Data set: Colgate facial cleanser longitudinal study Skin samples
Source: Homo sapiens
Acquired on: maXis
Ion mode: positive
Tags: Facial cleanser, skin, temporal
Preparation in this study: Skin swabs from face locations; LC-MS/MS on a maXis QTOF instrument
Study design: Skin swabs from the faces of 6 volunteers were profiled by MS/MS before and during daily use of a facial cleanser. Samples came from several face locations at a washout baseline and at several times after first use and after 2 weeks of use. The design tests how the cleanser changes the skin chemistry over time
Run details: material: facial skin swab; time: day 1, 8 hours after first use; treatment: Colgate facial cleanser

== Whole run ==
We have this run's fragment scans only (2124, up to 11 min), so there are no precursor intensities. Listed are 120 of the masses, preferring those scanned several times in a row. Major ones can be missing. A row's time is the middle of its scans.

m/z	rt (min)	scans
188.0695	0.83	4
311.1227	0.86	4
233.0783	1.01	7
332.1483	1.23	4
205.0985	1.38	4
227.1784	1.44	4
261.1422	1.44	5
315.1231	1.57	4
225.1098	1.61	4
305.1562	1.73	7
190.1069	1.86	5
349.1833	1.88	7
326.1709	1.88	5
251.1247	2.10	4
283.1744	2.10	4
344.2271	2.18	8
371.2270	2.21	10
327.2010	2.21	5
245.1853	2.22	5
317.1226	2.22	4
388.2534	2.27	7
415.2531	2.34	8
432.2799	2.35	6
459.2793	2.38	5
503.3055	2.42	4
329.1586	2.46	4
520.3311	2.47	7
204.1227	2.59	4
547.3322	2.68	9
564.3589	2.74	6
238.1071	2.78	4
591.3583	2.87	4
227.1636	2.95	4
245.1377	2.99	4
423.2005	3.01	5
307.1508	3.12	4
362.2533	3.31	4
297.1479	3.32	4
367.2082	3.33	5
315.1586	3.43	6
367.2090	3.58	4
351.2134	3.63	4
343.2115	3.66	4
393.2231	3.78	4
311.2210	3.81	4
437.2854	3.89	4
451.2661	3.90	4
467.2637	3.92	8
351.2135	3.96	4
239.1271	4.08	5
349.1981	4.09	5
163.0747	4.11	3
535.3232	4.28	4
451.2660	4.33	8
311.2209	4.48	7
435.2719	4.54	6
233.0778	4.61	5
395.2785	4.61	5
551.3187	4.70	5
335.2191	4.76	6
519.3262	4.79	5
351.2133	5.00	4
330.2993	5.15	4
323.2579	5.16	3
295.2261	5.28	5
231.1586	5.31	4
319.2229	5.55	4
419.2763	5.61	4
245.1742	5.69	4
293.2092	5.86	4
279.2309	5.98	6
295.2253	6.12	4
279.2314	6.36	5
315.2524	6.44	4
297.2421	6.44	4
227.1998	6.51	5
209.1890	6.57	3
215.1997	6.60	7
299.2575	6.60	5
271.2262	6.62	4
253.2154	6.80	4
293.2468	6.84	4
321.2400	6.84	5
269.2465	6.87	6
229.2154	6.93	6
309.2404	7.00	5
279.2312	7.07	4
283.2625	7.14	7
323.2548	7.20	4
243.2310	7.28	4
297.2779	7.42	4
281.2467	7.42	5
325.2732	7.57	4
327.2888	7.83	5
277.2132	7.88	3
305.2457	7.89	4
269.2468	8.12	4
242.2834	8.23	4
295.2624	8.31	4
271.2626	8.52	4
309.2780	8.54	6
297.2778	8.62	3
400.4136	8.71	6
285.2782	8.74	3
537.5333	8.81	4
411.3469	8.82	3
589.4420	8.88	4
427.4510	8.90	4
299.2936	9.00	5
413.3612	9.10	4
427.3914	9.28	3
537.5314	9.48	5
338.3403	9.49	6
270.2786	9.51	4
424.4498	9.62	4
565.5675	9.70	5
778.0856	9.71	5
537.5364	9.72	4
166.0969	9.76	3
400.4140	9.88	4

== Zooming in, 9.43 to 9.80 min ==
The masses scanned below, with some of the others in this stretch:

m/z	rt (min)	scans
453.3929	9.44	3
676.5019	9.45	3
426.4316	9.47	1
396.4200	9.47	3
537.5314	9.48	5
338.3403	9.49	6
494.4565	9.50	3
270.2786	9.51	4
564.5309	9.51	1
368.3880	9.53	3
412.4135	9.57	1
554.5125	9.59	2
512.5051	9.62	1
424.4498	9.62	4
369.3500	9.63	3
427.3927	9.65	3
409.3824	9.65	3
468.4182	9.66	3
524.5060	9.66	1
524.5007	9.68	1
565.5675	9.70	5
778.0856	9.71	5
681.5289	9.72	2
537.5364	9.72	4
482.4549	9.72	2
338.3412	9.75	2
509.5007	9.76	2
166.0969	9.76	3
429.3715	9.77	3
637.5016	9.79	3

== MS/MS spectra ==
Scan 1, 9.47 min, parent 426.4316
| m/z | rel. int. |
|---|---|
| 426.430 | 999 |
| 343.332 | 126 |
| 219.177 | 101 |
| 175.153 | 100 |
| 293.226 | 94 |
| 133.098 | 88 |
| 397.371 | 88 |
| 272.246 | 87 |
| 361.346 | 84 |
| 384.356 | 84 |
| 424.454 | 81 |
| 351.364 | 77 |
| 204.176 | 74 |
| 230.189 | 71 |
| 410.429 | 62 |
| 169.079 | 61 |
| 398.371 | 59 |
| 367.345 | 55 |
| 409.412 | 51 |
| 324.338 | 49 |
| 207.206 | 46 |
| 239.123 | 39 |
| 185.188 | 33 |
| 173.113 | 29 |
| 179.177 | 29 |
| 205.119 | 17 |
Tentative composition C27H56NO2+. This scan alone may not settle the call.

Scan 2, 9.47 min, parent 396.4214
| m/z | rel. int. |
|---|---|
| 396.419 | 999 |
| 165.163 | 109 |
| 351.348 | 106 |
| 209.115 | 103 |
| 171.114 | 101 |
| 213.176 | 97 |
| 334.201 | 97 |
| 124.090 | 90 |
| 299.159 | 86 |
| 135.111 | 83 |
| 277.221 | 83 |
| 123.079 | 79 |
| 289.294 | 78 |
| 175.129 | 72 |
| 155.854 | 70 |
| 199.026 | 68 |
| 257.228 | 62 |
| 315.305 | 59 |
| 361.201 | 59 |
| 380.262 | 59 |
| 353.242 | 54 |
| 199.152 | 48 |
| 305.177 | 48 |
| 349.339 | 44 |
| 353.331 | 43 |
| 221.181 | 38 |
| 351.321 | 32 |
Tentative composition C26H54NO+. This scan alone may not settle the call.

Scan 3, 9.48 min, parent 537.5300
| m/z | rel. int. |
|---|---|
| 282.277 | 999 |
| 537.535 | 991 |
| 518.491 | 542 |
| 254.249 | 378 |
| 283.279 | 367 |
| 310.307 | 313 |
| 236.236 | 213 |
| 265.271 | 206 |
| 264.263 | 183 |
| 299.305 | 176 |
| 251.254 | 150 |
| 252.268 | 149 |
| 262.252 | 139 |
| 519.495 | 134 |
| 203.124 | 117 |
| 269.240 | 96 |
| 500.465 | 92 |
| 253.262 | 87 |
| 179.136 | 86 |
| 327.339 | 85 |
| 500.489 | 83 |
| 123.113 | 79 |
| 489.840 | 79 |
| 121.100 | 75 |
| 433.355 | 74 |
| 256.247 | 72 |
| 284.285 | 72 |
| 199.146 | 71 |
Tentative composition C34H69N2O2+. This scan alone may not settle the call.
Chance of each structure for C34H68N2O2 [M+H]+:
- 0.41 N-[2-(hexadecanoylamino)ethyl]hexadecanamide, CCCCCCCCCCCCCCCC(=O)NCCNC(=O)CCCCCCCCCCCCCCC
- 0.59 none of these
Peak assignments:
- 121.100 C9H13+
- 199.146 C15H19+
- 236.236 C16H30N+
- 252.268 C17H34N+
- 253.262 C16H33N2+
- 254.249 C16H32NO+
- 262.252 C18H32N+
- 282.277 C18H36NO+
- 299.305 C18H39N2O+
- 310.307 C20H40NO+
- 537.535 C34H69N2O2+ (precursor)

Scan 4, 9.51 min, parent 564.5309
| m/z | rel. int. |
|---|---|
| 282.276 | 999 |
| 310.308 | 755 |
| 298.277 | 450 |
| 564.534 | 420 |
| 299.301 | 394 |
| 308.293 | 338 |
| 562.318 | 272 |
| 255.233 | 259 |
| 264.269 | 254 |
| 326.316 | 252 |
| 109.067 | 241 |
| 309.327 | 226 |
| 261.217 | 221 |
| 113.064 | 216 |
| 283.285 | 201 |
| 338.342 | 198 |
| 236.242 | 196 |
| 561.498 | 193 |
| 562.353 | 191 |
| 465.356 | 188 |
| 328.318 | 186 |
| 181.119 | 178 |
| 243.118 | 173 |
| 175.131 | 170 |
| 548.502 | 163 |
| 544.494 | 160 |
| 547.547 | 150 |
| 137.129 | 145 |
Tentative composition C36H70NO3+. This scan alone may not settle the call.

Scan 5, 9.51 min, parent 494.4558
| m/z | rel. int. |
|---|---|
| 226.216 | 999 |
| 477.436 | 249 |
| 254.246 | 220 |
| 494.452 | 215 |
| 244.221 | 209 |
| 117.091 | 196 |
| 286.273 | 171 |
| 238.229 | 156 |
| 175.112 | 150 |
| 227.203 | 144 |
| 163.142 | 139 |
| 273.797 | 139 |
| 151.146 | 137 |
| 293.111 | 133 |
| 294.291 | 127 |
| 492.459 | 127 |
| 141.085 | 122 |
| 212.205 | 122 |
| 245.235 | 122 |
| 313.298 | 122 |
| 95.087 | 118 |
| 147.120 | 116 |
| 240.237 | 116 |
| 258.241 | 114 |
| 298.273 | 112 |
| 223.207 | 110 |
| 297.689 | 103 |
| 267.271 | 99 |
Tentative composition C31H60NO3+.
Peak assignments:
- 117.091 C6H13O2+
- 175.112 C12H15O+
- 226.216 C14H28NO+
- 254.246 C16H32NO+
- 258.241 C15H32NO2+
- 286.273 C17H36NO2+
- 298.273 C18H36NO2+ (loss of C13H24O)
- 494.452 C31H60NO3+ (precursor)

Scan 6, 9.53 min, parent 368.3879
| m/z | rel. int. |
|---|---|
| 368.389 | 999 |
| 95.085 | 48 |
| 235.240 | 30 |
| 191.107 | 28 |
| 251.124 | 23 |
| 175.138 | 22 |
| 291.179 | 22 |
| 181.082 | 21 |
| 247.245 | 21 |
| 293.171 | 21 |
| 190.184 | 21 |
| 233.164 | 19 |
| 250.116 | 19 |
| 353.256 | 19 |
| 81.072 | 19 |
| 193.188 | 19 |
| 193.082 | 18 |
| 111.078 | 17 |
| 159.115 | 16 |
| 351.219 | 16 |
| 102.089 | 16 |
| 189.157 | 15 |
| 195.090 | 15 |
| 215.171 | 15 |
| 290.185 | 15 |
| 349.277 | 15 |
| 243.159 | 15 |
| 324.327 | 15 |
Tentative composition C24H50NO+.

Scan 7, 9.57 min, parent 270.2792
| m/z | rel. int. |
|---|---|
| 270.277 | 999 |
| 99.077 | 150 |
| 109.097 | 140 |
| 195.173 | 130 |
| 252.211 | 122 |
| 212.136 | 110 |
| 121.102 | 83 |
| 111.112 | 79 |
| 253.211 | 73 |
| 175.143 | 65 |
Ion formula C17H36NO+; adduct and structure open. This scan alone may not settle the call.

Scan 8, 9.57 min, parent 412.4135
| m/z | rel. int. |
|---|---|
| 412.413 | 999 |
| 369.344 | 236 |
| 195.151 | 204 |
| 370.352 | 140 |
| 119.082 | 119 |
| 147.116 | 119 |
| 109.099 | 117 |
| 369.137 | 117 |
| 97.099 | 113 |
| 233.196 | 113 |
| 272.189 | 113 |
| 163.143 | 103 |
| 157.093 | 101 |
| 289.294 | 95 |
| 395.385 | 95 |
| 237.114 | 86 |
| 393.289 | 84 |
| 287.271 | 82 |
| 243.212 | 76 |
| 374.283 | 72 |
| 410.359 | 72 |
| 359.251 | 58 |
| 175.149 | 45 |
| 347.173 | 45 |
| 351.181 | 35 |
Tentative composition C26H54NO2+. This scan alone may not settle the call. Much of the strong signal is not assigned to this ion.

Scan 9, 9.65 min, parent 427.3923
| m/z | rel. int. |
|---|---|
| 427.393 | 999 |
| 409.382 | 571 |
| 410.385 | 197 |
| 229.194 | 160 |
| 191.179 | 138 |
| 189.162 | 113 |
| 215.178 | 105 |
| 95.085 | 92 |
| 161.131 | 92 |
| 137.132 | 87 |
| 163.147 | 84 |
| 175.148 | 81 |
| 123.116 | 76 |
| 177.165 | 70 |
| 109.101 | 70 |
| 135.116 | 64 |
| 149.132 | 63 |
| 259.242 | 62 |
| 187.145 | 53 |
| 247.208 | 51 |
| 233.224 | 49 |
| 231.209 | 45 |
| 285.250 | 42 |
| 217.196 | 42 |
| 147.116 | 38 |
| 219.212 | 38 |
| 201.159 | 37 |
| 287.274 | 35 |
Ion formula C30H51O+; adduct and structure open.
Peak assignments:
- 95.085 C7H11+
- 109.101 C8H13+
- 123.116 C9H15+
- 135.116 C10H15+
- 137.132 C10H17+
- 147.116 C11H15+
- 149.132 C11H17+
- 161.131 C12H17+
- 163.147 C12H19+
- 175.148 C13H19+
- 189.162 C14H21+
- 191.179 C14H23+
- 215.178 C16H23+
- 217.196 C16H25+
- 229.194 C17H25+ (loss of C13H26O)
- 231.209 C17H27+ (loss of C13H24O)
- 233.224 C17H29+ (loss of C13H22O)
- 259.242 C19H31+ (loss of C11H20O)
- 287.274 C21H35+ (loss of C9H16O)
- 409.382 C30H49+ (loss of H2O)
- 427.393 C30H51O+ (precursor)

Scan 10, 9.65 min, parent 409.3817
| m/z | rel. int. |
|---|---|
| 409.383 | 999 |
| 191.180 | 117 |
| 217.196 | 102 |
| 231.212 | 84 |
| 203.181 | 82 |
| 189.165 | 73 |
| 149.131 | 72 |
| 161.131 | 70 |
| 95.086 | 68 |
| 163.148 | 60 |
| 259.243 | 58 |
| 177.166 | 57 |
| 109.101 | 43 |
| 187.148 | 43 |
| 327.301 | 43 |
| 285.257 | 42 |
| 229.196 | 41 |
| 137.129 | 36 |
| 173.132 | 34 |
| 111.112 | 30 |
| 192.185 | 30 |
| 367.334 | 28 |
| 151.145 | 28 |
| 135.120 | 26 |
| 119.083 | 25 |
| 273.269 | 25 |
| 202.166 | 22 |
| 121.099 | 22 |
Ion formula C30H49+; adduct and structure open.
Chance of each structure:
- 0.08 Dammarenediol II, CC(C)=CCCC(C)(O)C1CCC2(C)C1CCC1C3(C)CCC(O)C(C)(C)C3CCC12C as [M+H-2H2O]+
- 0.04 3-Epilupeol, C=C(C)C1CCC2(C)CCC3(C)C(CCC4C5(C)CCC(O)C(C)(C)C5CCC43C)C12 as [M+H-H2O]+
- 0.88 none of these
Peak assignments:
- 95.086 C7H11+
- 109.101 C8H13+
- 149.131 C11H17+
- 161.131 C12H17+
- 163.148 C12H19+
- 173.132 C13H17+
- 187.148 C14H19+
- 191.180 C14H23+
- 217.196 C16H25+ (loss of C14H24)
- 231.212 C17H27+ (loss of C13H22)
- 259.243 C19H31+ (loss of C11H18)
- 285.257 C21H33+ (loss of C9H16)
- 327.301 C24H39+ (loss of C6H10)
- 367.334 C27H43+ (loss of C3H6)
- 409.383 C30H49+ (precursor)

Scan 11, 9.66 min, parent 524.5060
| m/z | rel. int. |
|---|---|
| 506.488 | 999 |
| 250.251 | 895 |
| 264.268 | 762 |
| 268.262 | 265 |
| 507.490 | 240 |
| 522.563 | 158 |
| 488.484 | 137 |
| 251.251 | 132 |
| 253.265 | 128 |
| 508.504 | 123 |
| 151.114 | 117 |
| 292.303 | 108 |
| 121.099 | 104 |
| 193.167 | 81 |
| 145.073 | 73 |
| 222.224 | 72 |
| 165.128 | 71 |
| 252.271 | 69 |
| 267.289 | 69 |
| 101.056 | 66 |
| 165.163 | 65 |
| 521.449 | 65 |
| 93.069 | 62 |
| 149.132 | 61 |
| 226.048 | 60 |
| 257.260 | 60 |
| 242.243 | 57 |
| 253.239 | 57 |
C33H66NO3+; most likely C33H65NO3 as [M+H]+. No structure assigned.
Peak assignments:
- 93.069 C7H9+
- 149.132 C11H17+
- 165.128 C11H17O+
- 165.163 C12H21+
- 250.251 C17H32N+
- 264.268 C18H34N+
- 268.262 C17H34NO+
- 488.484 C33H62NO+ (loss of 2 H2O)
- 506.488 C33H64NO2+ (loss of H2O)

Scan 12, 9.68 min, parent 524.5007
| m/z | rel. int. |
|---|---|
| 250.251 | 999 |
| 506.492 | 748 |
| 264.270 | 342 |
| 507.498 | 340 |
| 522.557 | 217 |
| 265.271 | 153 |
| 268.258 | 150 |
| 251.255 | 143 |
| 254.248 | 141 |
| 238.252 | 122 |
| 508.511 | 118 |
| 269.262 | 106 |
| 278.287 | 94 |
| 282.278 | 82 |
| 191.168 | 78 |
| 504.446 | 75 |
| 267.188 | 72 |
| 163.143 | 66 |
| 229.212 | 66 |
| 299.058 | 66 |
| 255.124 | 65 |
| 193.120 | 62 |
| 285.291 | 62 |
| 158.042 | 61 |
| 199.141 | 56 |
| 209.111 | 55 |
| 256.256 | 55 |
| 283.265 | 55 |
ceramide; Cer 33:1;O2; C33H65NO3; [M+H]+.
Peak assignments:
- 193.120 C12H17O2+
- 238.252 C16H32N+
- 250.251 C17H32N+
- 254.248 C16H32NO+
- 282.278 C18H36NO+
- 506.492 C33H64NO2+ (loss of H2O)

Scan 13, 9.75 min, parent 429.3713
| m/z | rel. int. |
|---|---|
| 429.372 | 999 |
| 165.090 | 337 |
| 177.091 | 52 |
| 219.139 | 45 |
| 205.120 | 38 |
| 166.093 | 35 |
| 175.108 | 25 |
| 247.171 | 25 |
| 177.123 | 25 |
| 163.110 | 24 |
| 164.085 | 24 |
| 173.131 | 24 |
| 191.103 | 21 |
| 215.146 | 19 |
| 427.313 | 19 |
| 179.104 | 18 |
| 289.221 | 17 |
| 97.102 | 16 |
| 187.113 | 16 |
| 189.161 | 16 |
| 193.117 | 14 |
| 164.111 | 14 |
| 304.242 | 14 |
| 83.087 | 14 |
Ion formula C29H49O2+; adduct and structure open.
Peak assignments:
- 97.102 C7H13+
- 163.110 C11H15O+
- 165.090 C10H13O2+
- 173.131 C13H17+
- 177.091 C11H13O2+
- 205.120 C13H17O2+
- 429.372 C29H49O2+ (precursor)

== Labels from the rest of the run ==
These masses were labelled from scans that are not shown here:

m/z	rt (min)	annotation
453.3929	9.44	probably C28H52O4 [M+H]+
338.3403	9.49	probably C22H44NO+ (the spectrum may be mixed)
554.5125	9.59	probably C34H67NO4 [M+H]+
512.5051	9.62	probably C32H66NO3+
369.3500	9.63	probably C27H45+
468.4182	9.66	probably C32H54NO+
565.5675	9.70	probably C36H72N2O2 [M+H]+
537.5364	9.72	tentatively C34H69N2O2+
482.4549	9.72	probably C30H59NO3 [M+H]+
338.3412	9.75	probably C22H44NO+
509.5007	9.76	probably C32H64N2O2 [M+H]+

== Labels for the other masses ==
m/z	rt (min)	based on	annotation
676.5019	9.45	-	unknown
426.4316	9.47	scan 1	tentatively C27H56NO2+
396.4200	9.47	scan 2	tentatively C26H54NO+
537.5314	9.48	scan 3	tentatively C34H69N2O2+
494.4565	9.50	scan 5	tentatively C31H60NO3+
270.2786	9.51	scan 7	probably C17H36NO+
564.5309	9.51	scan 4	tentatively C36H70NO3+
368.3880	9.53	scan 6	tentatively C24H50NO+
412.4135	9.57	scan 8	tentatively C26H54NO2+ (the spectrum may be mixed)
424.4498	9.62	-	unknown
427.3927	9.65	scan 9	C30H51O+
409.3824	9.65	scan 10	C30H49+
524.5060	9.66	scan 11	probably C33H65NO3 [M+H]+
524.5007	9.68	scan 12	Cer 33:1;O2, C33H65NO3 [M+H]+
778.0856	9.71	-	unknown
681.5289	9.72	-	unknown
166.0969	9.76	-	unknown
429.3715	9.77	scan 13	C29H49O2+
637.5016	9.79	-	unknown